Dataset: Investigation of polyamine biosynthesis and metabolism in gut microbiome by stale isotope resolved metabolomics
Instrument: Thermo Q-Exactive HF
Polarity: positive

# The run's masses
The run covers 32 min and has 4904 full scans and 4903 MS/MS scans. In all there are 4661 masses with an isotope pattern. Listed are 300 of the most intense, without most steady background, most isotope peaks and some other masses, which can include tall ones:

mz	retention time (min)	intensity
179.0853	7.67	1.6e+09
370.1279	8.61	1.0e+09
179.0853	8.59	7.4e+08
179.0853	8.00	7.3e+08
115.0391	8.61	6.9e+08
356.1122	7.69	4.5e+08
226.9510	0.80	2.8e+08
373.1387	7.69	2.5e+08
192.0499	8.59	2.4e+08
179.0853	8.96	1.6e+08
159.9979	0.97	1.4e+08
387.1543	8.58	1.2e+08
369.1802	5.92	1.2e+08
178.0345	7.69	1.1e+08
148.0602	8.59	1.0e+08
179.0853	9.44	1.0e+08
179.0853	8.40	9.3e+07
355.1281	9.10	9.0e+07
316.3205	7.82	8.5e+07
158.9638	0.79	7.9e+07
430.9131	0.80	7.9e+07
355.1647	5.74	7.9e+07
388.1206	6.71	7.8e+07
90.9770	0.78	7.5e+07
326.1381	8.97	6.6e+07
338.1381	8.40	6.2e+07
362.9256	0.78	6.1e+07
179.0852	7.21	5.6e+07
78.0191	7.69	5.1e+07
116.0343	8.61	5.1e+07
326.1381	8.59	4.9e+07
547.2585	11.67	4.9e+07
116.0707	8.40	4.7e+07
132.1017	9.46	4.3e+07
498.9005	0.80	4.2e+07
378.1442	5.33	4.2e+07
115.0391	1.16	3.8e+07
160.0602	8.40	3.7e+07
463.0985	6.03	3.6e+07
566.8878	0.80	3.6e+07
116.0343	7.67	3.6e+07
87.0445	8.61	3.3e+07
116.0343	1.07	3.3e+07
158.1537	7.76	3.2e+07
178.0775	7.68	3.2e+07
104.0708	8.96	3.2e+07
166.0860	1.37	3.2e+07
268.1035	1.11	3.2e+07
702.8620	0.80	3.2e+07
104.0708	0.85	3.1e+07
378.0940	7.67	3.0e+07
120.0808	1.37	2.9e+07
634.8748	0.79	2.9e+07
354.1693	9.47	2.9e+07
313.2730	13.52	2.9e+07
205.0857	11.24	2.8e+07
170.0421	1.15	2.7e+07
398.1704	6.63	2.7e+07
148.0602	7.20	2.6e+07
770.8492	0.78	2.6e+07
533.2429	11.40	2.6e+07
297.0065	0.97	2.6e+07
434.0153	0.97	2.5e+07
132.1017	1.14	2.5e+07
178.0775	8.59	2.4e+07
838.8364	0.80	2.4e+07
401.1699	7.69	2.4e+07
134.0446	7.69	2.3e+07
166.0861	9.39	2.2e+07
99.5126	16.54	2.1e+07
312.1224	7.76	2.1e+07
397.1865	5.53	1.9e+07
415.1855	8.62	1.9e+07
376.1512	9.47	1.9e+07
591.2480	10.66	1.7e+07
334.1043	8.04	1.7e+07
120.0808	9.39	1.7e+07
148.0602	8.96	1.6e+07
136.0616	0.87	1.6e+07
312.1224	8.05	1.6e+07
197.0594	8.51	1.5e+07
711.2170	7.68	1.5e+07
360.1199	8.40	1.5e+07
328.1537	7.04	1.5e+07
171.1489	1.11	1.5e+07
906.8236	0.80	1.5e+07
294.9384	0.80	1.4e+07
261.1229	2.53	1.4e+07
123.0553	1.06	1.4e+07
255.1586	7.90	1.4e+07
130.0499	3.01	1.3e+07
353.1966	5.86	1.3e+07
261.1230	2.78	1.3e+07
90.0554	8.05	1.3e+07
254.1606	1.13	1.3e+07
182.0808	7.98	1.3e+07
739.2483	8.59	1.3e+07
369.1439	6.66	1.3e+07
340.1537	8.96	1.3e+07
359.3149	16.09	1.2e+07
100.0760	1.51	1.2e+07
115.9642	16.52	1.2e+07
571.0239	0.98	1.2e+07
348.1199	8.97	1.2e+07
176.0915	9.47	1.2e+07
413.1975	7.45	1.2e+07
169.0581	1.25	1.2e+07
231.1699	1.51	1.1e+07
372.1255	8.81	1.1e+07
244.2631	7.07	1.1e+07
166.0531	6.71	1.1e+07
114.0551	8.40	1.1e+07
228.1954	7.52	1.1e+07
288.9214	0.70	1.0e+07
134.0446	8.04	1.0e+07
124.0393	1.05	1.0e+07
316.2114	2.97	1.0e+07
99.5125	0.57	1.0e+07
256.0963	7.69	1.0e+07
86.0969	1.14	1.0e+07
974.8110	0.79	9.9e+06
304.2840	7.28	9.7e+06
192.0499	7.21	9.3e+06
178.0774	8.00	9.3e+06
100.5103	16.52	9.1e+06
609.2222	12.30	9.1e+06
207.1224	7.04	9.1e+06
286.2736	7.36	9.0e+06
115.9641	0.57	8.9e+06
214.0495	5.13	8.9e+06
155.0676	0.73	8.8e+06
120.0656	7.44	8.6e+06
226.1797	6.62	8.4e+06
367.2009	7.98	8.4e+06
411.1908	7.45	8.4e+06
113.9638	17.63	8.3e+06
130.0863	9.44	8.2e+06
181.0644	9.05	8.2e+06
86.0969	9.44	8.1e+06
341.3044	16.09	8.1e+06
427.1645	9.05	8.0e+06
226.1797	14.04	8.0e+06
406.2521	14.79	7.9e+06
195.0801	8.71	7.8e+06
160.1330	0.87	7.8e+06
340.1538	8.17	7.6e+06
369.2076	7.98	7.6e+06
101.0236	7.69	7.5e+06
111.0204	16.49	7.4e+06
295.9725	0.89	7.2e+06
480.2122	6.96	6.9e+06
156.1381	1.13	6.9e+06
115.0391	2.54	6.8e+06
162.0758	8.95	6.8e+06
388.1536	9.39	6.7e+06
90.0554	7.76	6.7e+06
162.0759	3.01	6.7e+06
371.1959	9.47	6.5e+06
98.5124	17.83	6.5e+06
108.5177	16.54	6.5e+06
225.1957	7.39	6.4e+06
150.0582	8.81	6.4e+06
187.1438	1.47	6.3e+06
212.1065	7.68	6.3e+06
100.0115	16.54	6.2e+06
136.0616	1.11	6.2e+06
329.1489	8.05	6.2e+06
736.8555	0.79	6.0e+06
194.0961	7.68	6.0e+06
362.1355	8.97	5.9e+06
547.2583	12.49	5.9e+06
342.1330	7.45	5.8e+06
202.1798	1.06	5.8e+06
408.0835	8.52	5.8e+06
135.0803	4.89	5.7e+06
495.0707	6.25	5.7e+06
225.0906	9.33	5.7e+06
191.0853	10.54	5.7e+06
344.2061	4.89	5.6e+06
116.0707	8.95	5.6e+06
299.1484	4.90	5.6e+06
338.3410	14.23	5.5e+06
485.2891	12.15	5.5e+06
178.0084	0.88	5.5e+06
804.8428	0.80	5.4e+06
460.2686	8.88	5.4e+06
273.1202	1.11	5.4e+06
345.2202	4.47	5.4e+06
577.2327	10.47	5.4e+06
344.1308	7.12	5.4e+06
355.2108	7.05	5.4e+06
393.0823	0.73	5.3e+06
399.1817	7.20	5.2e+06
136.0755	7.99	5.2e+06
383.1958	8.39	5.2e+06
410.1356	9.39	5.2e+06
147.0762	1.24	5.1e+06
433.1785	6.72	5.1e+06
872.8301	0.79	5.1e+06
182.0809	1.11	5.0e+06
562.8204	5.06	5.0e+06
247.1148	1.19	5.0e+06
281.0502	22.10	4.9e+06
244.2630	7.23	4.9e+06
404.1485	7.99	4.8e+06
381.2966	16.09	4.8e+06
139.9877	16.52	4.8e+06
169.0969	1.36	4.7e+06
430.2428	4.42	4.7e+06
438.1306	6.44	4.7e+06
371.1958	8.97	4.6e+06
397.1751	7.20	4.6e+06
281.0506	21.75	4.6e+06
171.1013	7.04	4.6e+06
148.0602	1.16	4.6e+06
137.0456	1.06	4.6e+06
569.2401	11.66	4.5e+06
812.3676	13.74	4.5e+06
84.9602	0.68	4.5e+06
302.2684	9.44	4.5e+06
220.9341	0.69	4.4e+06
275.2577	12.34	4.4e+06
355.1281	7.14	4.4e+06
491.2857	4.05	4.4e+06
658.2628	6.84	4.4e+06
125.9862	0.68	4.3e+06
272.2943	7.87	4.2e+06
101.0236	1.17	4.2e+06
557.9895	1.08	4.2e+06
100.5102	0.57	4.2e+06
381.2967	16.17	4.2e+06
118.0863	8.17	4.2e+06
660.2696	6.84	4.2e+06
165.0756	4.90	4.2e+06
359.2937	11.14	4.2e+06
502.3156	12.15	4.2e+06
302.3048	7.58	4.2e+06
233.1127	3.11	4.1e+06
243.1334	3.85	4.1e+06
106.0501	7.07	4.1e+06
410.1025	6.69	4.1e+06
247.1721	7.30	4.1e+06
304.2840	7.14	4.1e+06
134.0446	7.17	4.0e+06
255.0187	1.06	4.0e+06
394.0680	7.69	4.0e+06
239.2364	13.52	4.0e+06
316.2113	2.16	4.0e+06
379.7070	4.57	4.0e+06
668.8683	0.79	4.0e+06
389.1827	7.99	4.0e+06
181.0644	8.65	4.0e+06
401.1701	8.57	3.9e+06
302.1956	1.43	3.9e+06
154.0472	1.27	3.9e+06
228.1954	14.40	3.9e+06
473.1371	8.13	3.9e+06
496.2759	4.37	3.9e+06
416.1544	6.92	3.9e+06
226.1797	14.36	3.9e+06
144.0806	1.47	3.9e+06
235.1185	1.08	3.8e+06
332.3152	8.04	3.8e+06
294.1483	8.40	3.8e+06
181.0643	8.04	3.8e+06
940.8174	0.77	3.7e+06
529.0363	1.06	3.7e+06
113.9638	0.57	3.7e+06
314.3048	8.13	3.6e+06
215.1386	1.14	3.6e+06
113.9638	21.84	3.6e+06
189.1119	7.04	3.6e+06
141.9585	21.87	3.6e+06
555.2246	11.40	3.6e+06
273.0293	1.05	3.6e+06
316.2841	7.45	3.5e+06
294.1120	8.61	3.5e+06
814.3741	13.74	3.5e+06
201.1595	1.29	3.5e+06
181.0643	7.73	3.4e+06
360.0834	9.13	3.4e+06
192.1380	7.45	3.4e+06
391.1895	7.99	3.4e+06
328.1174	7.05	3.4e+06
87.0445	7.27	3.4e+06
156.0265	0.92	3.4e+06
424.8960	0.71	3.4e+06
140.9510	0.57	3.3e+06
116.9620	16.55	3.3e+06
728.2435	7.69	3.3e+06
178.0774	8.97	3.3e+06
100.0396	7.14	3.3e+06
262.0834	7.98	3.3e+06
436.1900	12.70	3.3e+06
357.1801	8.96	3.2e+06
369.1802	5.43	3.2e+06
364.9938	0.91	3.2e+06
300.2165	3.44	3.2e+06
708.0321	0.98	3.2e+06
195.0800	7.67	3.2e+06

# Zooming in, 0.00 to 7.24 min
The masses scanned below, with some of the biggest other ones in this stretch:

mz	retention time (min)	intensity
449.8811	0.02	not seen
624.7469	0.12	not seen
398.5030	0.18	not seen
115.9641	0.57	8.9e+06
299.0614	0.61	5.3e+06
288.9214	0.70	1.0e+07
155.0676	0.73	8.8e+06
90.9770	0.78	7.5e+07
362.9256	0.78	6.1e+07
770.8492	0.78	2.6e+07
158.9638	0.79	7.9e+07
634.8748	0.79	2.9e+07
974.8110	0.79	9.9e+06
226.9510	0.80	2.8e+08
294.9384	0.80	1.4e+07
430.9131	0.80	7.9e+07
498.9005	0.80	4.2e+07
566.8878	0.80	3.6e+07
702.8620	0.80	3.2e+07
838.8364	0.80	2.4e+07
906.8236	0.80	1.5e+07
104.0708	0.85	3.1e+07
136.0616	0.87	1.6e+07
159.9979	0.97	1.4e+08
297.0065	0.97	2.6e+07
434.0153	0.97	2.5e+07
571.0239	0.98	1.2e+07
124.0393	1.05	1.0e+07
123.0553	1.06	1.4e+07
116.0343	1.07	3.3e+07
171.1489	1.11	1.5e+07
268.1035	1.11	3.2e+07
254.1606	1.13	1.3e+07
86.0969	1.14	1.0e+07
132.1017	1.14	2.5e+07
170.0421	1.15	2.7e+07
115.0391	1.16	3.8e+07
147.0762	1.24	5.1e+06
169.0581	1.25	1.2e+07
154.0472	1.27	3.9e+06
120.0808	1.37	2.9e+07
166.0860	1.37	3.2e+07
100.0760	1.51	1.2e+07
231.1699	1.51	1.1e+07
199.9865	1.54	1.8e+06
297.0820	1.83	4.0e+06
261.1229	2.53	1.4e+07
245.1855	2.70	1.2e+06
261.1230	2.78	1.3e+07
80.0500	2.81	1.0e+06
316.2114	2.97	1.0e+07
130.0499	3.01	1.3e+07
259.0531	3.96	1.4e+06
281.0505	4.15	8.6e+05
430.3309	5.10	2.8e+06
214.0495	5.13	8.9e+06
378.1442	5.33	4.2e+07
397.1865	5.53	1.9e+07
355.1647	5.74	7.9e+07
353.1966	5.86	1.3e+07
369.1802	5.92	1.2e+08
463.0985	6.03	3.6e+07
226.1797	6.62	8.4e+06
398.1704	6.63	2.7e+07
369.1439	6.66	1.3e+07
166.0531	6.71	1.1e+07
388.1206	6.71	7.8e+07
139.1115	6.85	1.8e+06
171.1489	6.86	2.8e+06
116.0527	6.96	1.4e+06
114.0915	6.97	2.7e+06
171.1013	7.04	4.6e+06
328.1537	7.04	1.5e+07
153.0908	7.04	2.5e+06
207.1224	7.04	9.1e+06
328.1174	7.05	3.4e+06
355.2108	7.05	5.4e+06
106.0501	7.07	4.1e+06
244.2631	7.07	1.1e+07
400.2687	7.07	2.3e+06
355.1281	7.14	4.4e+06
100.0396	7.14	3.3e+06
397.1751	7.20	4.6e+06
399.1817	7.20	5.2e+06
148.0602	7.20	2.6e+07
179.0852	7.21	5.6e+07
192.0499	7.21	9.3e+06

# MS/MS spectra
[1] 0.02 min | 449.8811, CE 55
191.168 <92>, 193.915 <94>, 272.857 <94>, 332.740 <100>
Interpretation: Reads as inorganic or metal-containing ion.

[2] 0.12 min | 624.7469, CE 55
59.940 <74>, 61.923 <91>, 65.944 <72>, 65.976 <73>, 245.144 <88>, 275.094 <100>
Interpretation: Reads as inorganic or metal-containing ion.

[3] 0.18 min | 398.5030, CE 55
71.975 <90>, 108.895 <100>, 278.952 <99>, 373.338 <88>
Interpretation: Reads as inorganic or metal-containing ion.

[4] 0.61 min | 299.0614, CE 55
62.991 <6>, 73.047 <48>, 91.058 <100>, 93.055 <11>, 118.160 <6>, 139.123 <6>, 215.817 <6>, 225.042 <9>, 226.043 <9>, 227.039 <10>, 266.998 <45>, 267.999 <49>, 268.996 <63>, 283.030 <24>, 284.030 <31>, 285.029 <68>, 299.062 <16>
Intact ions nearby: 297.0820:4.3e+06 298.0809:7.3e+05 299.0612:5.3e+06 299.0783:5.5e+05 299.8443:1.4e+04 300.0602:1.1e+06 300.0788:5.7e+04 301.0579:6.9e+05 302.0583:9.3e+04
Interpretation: Fragments with one fitting formula: 93.055 C3H9O3+. No formula scored well. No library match.

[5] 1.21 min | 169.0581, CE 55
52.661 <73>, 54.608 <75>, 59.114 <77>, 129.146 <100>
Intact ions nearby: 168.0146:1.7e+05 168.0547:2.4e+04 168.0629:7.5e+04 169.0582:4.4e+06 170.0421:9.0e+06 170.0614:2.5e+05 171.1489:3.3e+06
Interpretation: The ion is C5H10N2NaO3+. This ion alone may not settle the call. Some main peaks are unassigned, so the spectrum may be mixed.

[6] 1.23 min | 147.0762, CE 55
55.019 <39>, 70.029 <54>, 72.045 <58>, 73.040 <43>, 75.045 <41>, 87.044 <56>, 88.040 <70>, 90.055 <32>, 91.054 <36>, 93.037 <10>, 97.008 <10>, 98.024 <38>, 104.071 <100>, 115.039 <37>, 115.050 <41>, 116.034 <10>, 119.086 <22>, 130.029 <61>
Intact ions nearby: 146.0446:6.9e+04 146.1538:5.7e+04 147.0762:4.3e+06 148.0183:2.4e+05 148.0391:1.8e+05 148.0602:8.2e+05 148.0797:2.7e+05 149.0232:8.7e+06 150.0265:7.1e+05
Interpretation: Tentatively methyl 3-(carbamoylamino)propanoate, COC(=O)CCNC(N)=O (C5H10N2O3, [M+H]+).
Peak formulas, by exact mass:
- m/z 116.034 C4H6NO3+ loss of CH5N
- m/z 115.050 C4H7N2O2+ loss of CH4O
- m/z 104.071 C4H10NO2+ loss of HNCO
- m/z 98.024 C4H4NO2+
- m/z 90.055 C3H8NO2+ loss of C2H3NO
- m/z 88.040 C3H6NO2+ loss of C2H5NO
- m/z 87.044 C4H7O2+ loss of CH4N2O
- m/z 75.045 C3H7O2+ loss of C2H4N2O
- m/z 73.040 C2H5N2O+ loss of C3H6O2
- m/z 72.045 C3H6NO+ loss of C2H5NO2
- m/z 70.029 C3H4NO+ loss of C2H7NO2
- m/z 55.019 C3H3O+ loss of C2H8N2O2
Candidates for C5H10N2O3 [M+H]+, with the chance of each:
- 68% methyl 3-(carbamoylamino)propanoate, COC(=O)CCNC(N)=O
- 32% other

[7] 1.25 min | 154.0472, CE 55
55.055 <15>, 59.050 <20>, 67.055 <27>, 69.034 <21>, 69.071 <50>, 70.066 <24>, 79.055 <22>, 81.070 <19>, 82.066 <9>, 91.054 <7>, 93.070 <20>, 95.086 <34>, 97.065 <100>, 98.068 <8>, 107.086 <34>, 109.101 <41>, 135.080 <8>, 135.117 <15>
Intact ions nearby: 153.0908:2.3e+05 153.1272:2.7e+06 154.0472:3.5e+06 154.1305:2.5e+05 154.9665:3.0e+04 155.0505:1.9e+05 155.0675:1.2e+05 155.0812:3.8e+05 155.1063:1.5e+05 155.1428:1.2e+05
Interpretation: The ion is C5H9NNaO3+. This ion alone may not settle the call. Some main peaks are unassigned, so the spectrum may be mixed.

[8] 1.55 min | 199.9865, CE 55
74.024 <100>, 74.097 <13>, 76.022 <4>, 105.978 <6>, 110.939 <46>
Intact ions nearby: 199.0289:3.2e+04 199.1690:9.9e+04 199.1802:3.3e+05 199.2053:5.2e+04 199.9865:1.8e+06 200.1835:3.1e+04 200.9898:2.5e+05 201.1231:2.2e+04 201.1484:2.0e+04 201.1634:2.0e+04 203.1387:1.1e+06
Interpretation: Likely formula C4H9NO2S3 ([M+H]+, ion C4H10NO2S3+). Class: Carboxylic acids and derivatives.
Peak formulas, by exact mass:
- m/z 110.939 CH3S3+ loss of C3H7NO2
- m/z 105.978 C2H4NS2+ loss of C2H6O2S
- m/z 76.022 C2H6NS+
- m/z 74.024 C2H4NO2+
Candidates for C4H9NO2S3 [M+H]+, with the chance of each:
- 21% CSSSCC(N)C(=O)O (in silico)
- 79% other

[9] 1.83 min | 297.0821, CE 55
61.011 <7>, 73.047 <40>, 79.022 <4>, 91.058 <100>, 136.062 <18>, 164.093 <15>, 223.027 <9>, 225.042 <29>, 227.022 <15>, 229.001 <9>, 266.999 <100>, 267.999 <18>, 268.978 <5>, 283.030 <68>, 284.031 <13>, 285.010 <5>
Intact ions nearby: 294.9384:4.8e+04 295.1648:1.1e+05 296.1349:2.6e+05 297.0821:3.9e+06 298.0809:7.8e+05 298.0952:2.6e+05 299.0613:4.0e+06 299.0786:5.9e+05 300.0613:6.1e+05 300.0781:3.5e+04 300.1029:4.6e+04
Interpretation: Reads as siloxane background ion.

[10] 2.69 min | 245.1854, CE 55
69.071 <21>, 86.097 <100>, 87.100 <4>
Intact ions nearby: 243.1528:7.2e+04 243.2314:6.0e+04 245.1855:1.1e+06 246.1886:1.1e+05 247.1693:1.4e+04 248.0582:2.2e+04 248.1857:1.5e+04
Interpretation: Likely formula C12H24N2O3 ([M+H]+, ion C12H25N2O3+). Class: Carboxylic acids and derivatives.
Peak formulas, by exact mass:
- m/z 86.097 C5H12N+
- m/z 69.071 C5H9+
Candidates for C12H24N2O3 [M+H]+, with the chance of each:
- 27% Leucylleucine, CC(C)CC(N)C(=O)NC(CC(C)C)C(=O)O
- 6% H-Leu-Ile-OH, CCC(C)C(NC(=O)C(N)CC(C)C)C(=O)O
- 3% H-Ile-Leu-OH, CCC(C)C(N)C(=O)NC(CC(C)C)C(=O)O
- 64% other

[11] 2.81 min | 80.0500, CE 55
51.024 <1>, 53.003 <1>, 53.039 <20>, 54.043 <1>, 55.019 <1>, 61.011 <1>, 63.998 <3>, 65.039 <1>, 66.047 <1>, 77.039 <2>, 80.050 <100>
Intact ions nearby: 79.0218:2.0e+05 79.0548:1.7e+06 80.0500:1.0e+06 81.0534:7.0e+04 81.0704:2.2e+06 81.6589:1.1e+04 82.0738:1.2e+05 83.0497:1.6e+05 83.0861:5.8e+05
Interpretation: Mass differences fit HCN to 53.039. No formula scored well. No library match.

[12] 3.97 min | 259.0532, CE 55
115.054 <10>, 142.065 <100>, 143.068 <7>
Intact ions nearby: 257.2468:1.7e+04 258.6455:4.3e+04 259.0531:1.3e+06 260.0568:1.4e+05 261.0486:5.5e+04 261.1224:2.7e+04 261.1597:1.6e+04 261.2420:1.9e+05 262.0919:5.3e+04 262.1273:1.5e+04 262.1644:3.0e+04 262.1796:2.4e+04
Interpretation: Tentative composition C13H11N2O2S+.
Peak formulas, by exact mass:
- m/z 142.065 C10H8N+
- m/z 115.054 C9H7+
Candidates for C13H10N2O2S [M+H]+, with the chance of each:
- 15% 4-methyl-2-naphthalen-1-yl-1,2,4-thiadiazolidine-3,5-dione, Cn1c(=O)sn(-c2cccc3ccccc23)c1=O
- 3% 1-methyl-3-phenylthieno[3,2-d]pyrazole-5-carboxylic acid, Cn1nc(-c2ccccc2)c2cc(C(=O)O)sc21
- 82% other

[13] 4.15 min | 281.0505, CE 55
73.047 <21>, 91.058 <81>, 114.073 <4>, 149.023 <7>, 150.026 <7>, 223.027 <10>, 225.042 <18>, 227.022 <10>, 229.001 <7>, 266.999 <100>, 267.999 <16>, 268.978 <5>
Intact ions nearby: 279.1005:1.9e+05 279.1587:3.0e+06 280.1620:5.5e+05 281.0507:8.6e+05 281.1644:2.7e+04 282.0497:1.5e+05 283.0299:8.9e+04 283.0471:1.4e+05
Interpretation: Reads as siloxane background ion.

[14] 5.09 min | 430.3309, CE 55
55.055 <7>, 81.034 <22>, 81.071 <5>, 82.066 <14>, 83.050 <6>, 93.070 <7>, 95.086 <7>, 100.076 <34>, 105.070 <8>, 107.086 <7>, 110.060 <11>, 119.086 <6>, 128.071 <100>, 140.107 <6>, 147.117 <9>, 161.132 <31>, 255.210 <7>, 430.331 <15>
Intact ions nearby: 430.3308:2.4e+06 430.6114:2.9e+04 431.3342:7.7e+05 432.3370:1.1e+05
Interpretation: Likely formula C27H43NO3 ([M+H]+, ion C27H44NO3+).
Peak formulas, by exact mass:
- m/z 430.331 C27H44NO3+ precursor
- m/z 161.132 C12H17+
- m/z 147.117 C11H15+
- m/z 140.107 C8H14NO+
- m/z 128.071 C6H10NO2+
- m/z 119.086 C9H11+
- m/z 110.060 C6H8NO+
- m/z 107.086 C8H11+
- m/z 105.070 C8H9+
- m/z 100.076 C5H10NO+
- m/z 95.086 C7H11+
- m/z 93.070 C7H9+
- m/z 83.050 C5H7O+
- m/z 82.066 C5H8N+
- m/z 81.071 C6H9+
- m/z 81.034 C5H5O+
- m/z 55.055 C4H7+

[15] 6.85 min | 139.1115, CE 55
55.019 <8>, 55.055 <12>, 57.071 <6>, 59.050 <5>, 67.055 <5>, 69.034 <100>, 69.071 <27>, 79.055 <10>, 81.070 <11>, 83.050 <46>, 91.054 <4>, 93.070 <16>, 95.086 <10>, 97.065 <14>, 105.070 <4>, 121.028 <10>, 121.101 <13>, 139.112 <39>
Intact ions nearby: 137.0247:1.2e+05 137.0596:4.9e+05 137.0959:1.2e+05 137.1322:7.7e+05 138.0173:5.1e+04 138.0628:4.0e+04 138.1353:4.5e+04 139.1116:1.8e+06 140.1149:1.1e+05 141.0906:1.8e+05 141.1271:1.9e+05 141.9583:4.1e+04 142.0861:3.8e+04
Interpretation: Likely Isophorone, CC1=CC(=O)CC(C)(C)C1 or a close isomer (C9H14O, [M+H]+).
Peak formulas, by exact mass:
- m/z 139.112 C9H15O+ precursor
- m/z 121.101 C9H13+ loss of H2O
- m/z 105.070 C8H9+
- m/z 97.065 C6H9O+ loss of C3H6
- m/z 95.086 C7H11+ loss of C2H4O
- m/z 93.070 C7H9+ loss of C2H6O
- m/z 91.054 C7H7+
- m/z 83.050 C5H7O+ loss of C4H8
- m/z 81.070 C6H9+ loss of C3H6O
- m/z 79.055 C6H7+ loss of C3H8O
- m/z 69.071 C5H9+ loss of C4H6O
- m/z 69.034 C4H5O+ loss of C5H10
- m/z 67.055 C5H7+ loss of C4H8O
- m/z 59.050 C3H7O+ loss of C6H8
- m/z 57.071 C4H9+ loss of C5H6O
- m/z 55.055 C4H7+ loss of C5H8O
- m/z 55.019 C3H3O+ loss of C6H12
Candidates for C9H14O [M+H]+, with the chance of each:
- 32% Isophorone, CC1=CC(=O)CC(C)(C)C1
- 8% 4-ethyl-3,4-dimethylcyclopent-2-en-1-one, CCC1(C)CC(=O)C=C1C
- 5% 2-ethylidene-4,4-dimethylcyclopentan-1-one, CC=C1CC(C)(C)CC1=O
- 4% 5-ethyl-3-methylcyclohex-2-en-1-one, CCC1CC(=O)C=C(C)C1
- 4% 3,6-dimethylcyclohept-2-en-1-one, CC1=CC(=O)CC(C)CC1
- 47% other

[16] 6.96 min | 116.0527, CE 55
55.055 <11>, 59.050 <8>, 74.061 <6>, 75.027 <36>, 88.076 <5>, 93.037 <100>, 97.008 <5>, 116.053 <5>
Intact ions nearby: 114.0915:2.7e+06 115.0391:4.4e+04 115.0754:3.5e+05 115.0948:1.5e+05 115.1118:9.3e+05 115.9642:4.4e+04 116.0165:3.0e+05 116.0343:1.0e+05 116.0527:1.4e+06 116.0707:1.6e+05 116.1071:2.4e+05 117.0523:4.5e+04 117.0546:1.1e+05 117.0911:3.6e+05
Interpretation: Likely aluminium adduct ion: AlC3H9N2O+.

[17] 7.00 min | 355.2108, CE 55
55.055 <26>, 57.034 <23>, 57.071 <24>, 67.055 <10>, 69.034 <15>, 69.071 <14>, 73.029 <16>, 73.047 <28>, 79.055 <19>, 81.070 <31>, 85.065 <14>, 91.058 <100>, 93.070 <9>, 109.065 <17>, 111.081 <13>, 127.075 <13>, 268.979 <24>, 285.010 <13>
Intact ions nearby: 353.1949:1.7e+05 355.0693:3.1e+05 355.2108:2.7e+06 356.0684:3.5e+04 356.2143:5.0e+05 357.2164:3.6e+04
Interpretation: Tentative composition C19H31O6+.
Peak formulas, by exact mass:
- m/z 127.075 C7H11O2+
- m/z 111.081 C7H11O+
- m/z 109.065 C7H9O+
- m/z 93.070 C7H9+
- m/z 85.065 C5H9O+
- m/z 81.070 C6H9+
- m/z 79.055 C6H7+
- m/z 73.029 C3H5O2+
- m/z 69.071 C5H9+
- m/z 69.034 C4H5O+
- m/z 67.055 C5H7+
- m/z 57.071 C4H9+
- m/z 57.034 C3H5O+
- m/z 55.055 C4H7+

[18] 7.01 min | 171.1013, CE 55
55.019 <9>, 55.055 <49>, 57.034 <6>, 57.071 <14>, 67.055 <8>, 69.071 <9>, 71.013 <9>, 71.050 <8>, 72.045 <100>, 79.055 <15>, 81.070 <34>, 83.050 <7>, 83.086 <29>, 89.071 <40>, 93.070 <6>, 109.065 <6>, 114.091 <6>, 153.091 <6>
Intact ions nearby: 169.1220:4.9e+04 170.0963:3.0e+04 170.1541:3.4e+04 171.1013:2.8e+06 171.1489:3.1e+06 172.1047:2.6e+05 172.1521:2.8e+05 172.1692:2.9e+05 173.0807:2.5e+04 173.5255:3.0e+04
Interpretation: The ion is C9H15O3+. Some main peaks are unassigned, so the spectrum may be mixed. The spectrum may be mixed.

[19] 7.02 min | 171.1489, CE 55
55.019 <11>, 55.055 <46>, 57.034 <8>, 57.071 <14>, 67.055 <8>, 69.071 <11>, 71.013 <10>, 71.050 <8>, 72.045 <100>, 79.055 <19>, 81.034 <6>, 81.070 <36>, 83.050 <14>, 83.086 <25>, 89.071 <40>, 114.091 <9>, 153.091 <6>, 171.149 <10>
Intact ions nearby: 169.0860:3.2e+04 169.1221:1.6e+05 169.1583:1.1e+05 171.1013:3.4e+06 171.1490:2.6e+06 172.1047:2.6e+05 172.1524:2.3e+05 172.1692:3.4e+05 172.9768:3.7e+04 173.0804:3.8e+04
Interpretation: Likely formula C9H18N2O ([M+H]+, ion C9H19N2O+). The spectrum may be mixed.
Peak formulas, by exact mass:
- m/z 171.149 C9H19N2O+ precursor
- m/z 114.091 C6H12NO+ loss of C3H7N
- m/z 89.071 C3H9N2O+ loss of C6H10
- m/z 83.086 C6H11+ loss of C3H8N2O
- m/z 83.050 C5H7O+ loss of C4H12N2
- m/z 81.070 C6H9+ loss of C3H10N2O
- m/z 81.034 C5H5O+
- m/z 79.055 C6H7+
- m/z 72.045 C3H6NO+ loss of C6H13N
- m/z 71.050 C4H7O+
- m/z 69.071 C5H9+
- m/z 67.055 C5H7+
- m/z 57.071 C4H9+
- m/z 57.034 C3H5O+
- m/z 55.055 C4H7+
- m/z 55.019 C3H3O+

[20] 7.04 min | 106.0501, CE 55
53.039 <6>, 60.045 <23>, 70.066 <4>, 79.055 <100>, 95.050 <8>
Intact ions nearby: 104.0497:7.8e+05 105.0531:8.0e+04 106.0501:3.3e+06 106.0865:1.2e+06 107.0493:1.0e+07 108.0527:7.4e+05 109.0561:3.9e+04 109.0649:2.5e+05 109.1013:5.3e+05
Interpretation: The ion is C3H8NO3+. Some main peaks are unassigned, so the spectrum may be mixed.

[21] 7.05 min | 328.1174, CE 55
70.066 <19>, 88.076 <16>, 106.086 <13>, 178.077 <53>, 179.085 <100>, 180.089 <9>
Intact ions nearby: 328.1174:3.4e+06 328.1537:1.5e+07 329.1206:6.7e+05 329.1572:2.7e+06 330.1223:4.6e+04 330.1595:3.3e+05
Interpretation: Tentatively Fmoc-Ser-OH, O=C(NC(CO)C(=O)O)OCC1c2ccccc2-c2ccccc21 (C18H17NO5, [M+H]+). Class: Fluorenes. The spectrum may be mixed.
Peak formulas, by exact mass:
- m/z 179.085 C14H11+
- m/z 178.077 C14H10+•
- m/z 88.076 C4H10NO+
- m/z 70.066 C4H8N+
Candidates for C18H17NO5 [M+H]+, with the chance of each:
- 54% Fmoc-Ser-OH, O=C(NC(CO)C(=O)O)OCC1c2ccccc2-c2ccccc21
- 5% O=C(NCC(O)C(=O)O)OCC1c2ccccc2-c2ccccc21
- 41% other

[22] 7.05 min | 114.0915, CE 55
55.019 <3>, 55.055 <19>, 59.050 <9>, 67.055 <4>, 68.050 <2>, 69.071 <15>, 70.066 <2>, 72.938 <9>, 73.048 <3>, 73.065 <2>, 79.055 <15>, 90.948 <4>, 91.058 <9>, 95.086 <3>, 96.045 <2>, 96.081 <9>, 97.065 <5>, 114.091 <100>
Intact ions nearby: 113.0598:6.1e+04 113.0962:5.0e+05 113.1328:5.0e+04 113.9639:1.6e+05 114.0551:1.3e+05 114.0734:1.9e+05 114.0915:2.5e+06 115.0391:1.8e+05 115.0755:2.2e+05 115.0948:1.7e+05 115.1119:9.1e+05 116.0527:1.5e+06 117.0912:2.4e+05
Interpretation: Likely formula C6H11NO ([M+H]+, ion C6H12NO+).
Peak formulas, by exact mass:
- m/z 114.091 C6H12NO+ precursor
- m/z 97.065 C6H9O+ loss of NH3
- m/z 96.081 C6H10N+ loss of H2O
- m/z 79.055 C6H7+ loss of H2O + NH3
- m/z 73.065 C4H9O+ loss of C2H3N
- m/z 70.066 C4H8N+ loss of C2H4O
- m/z 69.071 C5H9+ loss of CH3NO
- m/z 68.050 C4H6N+ loss of C2H6O
- m/z 67.055 C5H7+ loss of CH5NO
- m/z 59.050 C3H7O+ loss of C3H5N
- m/z 55.055 C4H7+ loss of C2H5NO
- m/z 55.019 C3H3O+ loss of C3H9N
Candidates for C6H11NO [M+H]+, with the chance of each:
- 42% Caprolactam, OC1=NCCCCC1
- 58% other

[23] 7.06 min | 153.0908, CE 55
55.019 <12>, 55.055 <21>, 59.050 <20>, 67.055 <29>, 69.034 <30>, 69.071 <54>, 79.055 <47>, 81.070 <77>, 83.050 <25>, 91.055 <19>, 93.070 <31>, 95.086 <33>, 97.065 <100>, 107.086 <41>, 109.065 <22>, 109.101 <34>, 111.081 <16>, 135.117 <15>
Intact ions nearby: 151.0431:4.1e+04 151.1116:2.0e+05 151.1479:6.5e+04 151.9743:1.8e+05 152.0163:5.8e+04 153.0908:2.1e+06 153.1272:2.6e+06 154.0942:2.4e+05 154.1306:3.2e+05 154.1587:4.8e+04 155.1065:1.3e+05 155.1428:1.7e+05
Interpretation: Likely formula C9H12O2 ([M+H]+, ion C9H13O2+). The spectrum may be mixed.
Peak formulas, by exact mass:
- m/z 111.081 C7H11O+ loss of C2H2O
- m/z 109.101 C8H13+ loss of CO2
- m/z 109.065 C7H9O+ loss of C2H4O
- m/z 107.086 C8H11+ loss of CH2O2
- m/z 97.065 C6H9O+ loss of C3H4O
- m/z 95.086 C7H11+ loss of C2H2O2
- m/z 93.070 C7H9+ loss of C2H4O2
- m/z 91.055 C7H7+ loss of C2H6O2
- m/z 83.050 C5H7O+ loss of C4H6O
- m/z 81.070 C6H9+ loss of C3H4O2
- m/z 79.055 C6H7+ loss of C3H6O2
- m/z 69.071 C5H9+ loss of C4H4O2
- m/z 69.034 C4H5O+ loss of C5H8O
- m/z 67.055 C5H7+ loss of C4H6O2
- m/z 59.050 C3H7O+ loss of C6H6O
- m/z 55.055 C4H7+ loss of C5H6O2
- m/z 55.019 C3H3O+ loss of C6H10O

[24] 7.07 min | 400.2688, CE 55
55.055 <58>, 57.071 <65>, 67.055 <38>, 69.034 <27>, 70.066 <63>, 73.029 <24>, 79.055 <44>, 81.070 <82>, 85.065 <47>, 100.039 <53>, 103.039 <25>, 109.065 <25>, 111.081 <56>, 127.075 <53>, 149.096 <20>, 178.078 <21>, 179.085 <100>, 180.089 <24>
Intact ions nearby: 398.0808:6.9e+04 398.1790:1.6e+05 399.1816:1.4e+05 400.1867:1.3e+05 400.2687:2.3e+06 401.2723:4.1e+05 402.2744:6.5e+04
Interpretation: Tentative composition C21H38NO6+.
Peak formulas, by exact mass:
- m/z 179.085 C14H11+
- m/z 178.078 C14H10+•
- m/z 149.096 C10H13O+
- m/z 127.075 C7H11O2+
- m/z 111.081 C7H11O+
- m/z 109.065 C7H9O+
- m/z 103.039 C4H7O3+
- m/z 85.065 C5H9O+
- m/z 81.070 C6H9+
- m/z 79.055 C6H7+
- m/z 73.029 C3H5O2+
- m/z 69.034 C4H5O+
- m/z 67.055 C5H7+
- m/z 57.071 C4H9+
- m/z 55.055 C4H7+

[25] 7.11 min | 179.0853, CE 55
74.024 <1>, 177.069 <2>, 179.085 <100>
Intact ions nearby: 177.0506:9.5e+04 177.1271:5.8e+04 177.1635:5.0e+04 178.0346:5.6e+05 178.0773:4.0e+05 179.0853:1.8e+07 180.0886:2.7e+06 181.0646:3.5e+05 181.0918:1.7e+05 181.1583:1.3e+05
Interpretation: The ion is C14H11+. Possibly formed in the source.

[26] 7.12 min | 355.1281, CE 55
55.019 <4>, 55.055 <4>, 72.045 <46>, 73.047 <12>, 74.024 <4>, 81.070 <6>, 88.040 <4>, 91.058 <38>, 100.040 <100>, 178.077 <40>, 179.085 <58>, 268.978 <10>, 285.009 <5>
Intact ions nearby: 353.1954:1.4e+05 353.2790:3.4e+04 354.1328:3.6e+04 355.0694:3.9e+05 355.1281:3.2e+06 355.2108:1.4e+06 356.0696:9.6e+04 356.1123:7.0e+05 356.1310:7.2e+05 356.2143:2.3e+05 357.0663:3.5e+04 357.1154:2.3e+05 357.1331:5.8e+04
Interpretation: Fragments with one fitting formula: 100.040 C4H6NO2+, 81.070 C6H9+. No formula scored well. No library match.

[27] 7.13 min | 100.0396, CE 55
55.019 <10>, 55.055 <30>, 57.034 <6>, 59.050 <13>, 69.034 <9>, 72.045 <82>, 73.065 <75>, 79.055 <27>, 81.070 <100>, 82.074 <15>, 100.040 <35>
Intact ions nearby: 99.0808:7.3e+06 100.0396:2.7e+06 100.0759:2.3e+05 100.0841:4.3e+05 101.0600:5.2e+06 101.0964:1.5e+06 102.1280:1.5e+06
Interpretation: Mass differences fit CO to 72.045. No formula scored well. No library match.

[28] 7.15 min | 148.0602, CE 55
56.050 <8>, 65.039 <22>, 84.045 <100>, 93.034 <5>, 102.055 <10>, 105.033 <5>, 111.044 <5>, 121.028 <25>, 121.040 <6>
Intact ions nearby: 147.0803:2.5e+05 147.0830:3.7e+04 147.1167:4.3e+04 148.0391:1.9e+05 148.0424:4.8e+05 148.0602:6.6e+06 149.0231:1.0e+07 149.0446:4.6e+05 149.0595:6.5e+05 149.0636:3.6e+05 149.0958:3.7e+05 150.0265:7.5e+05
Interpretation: [M+H]+ of C5H9NO4, probably glutamic acid, NC(CCC(=O)O)C(=O)O. Class: Carboxylic acids and derivatives.
Peak formulas, by exact mass:
- m/z 102.055 C4H8NO2+ loss of CH2O2
- m/z 84.045 C4H6NO+ loss of CH2O2 + H2O
- m/z 56.050 C3H6N+ loss of C2H4O4
Candidates for C5H9NO4 [M+H]+, with the chance of each:
- 88% glutamic acid, NC(CCC(=O)O)C(=O)O
- 12% other

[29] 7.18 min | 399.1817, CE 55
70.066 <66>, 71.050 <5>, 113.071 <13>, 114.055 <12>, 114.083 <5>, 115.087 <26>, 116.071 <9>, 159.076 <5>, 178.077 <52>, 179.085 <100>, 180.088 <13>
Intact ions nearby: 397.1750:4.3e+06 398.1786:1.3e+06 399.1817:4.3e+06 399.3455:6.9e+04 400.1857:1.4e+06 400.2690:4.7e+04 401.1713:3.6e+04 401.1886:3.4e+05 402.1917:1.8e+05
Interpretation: Likely formula C22H24N2O5 ([M+H]+, ion C22H25N2O5+). The selected precursor is its M+2 isotope peak.

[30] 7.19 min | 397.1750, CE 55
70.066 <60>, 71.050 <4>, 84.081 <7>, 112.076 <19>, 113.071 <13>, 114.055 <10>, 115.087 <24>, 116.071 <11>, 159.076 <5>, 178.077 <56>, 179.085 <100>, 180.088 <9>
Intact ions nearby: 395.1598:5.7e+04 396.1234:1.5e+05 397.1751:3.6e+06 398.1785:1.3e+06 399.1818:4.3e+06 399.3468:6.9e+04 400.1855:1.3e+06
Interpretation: [M+H]+ of C22H24N2O5; a weak lead is CC(=O)NCCCC(NC(=O)OCC1c2ccccc2-c2ccccc21)C(=O)O or something close to it. Class: Fluorenes.
Peak formulas, by exact mass:
- m/z 179.085 C14H11+
- m/z 178.077 C14H10+•
- m/z 159.076 C6H11N2O3+
- m/z 116.071 C5H10NO2+
- m/z 115.087 C5H11N2O+
- m/z 114.055 C5H8NO2+
- m/z 113.071 C5H9N2O+
- m/z 112.076 C6H10NO+
- m/z 84.081 C5H10N+
- m/z 71.050 C4H7O+
- m/z 70.066 C4H8N+
Candidates for C22H24N2O5 [M+H]+, with the chance of each:
- 14% CC(=O)NCCCC(NC(=O)OCC1c2ccccc2-c2ccccc21)C(=O)O
- 5% CC(=O)NC(CCCNC(=O)OCC1c2ccccc2-c2ccccc21)C(=O)O (in silico)
- 81% other

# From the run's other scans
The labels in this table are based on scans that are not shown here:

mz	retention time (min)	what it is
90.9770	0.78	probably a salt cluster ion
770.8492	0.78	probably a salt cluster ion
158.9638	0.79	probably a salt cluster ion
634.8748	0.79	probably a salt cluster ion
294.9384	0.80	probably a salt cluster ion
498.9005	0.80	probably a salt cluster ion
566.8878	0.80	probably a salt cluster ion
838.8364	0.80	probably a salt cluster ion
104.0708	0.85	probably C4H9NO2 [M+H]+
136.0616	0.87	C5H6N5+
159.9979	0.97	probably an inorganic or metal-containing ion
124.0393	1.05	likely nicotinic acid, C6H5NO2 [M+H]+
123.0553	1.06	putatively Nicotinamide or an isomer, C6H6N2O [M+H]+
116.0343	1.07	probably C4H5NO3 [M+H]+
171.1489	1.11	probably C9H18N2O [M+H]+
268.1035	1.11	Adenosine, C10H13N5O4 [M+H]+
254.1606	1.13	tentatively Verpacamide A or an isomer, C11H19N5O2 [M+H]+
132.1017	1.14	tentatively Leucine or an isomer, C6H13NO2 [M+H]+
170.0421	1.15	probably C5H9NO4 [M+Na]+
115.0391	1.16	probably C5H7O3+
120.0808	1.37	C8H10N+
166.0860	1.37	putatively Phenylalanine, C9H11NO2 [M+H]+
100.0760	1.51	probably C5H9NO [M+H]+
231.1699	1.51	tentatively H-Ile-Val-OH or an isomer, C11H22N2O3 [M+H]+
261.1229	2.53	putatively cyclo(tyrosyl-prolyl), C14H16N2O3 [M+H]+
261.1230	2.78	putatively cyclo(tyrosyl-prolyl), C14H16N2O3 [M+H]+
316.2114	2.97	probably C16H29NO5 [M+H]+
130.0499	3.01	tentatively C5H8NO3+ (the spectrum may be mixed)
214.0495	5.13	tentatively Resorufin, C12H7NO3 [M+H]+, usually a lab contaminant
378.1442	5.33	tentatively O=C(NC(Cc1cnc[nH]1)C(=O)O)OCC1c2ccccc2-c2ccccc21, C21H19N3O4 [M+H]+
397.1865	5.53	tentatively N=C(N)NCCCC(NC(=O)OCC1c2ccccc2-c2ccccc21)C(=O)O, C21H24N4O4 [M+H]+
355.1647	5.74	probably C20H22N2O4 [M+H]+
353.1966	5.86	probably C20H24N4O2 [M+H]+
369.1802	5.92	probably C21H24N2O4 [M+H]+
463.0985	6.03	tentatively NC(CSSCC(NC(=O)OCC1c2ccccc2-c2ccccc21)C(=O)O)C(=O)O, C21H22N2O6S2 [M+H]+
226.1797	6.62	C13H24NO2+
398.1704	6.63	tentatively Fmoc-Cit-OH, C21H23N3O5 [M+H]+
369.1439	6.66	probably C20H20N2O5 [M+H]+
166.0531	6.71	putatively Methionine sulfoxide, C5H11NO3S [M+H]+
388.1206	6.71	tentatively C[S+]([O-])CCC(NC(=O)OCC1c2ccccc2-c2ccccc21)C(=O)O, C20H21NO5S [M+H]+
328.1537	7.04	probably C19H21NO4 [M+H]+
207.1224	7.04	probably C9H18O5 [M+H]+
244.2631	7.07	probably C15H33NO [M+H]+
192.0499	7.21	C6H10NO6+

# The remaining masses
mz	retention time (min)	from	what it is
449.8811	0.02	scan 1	probably an inorganic or metal-containing ion (not in the survey scan, so doubtful)
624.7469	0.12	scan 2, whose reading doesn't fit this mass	not assigned
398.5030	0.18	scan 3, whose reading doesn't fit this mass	not assigned
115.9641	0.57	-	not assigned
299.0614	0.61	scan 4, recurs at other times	not assigned (perhaps background, or a peak's tail)
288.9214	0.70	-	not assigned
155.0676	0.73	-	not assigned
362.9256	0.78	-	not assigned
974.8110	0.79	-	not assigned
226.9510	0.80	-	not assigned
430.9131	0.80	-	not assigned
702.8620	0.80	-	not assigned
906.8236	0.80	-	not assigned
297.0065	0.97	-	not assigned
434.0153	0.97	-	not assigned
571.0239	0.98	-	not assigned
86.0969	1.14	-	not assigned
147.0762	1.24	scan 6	tentatively methyl 3-(carbamoylamino)propanoate, C5H10N2O3 [M+H]+
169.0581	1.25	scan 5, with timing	probably [M+Na]+ of the molecule that gives 147.0762 (tentatively methyl 3-(carbamoylamino)propanoate)
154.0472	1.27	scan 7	probably C5H9NNaO3+ (the spectrum may be mixed)
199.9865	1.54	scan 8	probably C4H9NO2S3 [M+H]+
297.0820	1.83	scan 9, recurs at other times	probably a siloxane background ion (perhaps background, or a peak's tail)
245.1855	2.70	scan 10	probably C12H24N2O3 [M+H]+
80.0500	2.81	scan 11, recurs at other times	not assigned (perhaps background, or a peak's tail)
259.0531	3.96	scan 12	tentatively C13H11N2O2S+
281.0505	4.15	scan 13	probably a siloxane background ion
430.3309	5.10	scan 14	probably C27H43NO3 [M+H]+
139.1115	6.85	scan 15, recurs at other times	likely Isophorone or an isomer, C9H14O [M+H]+ (perhaps background, or a peak's tail)
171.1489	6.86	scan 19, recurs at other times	probably C9H18N2O [M+H]+ (the spectrum may be mixed) (perhaps background, or a peak's tail)
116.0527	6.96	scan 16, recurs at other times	probably an aluminium adduct ion (perhaps background, or a peak's tail)
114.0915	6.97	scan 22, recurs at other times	probably C6H11NO [M+H]+ (perhaps background, or a peak's tail)
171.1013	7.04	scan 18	probably C9H15O3+ (the spectrum may be mixed)
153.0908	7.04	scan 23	probably C9H12O2 [M+H]+ (the spectrum may be mixed)
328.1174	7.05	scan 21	tentatively Fmoc-Ser-OH, C18H17NO5 [M+H]+ (the spectrum may be mixed)
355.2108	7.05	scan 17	tentatively C19H31O6+
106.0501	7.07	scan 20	probably C3H8NO3+ (the spectrum may be mixed)
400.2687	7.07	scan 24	tentatively C21H38NO6+
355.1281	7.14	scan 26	not assigned
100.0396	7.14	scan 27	not assigned
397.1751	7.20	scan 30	tentatively CC(=O)NCCCC(NC(=O)OCC1c2ccccc2-c2ccccc21)C(=O)O or an isomer, C22H24N2O5 [M+H]+
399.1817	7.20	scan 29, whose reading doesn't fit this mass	not assigned
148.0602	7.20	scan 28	likely glutamic acid, C5H9NO4 [M+H]+
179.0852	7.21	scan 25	probably C14H11+

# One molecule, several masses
- At 1.24 min, 2 masses probably come from one molecule, tentatively methyl 3-(carbamoylamino)propanoate (C5H10N2O3): 147.0762 [M+H]+ and 169.0581 [M+Na]+.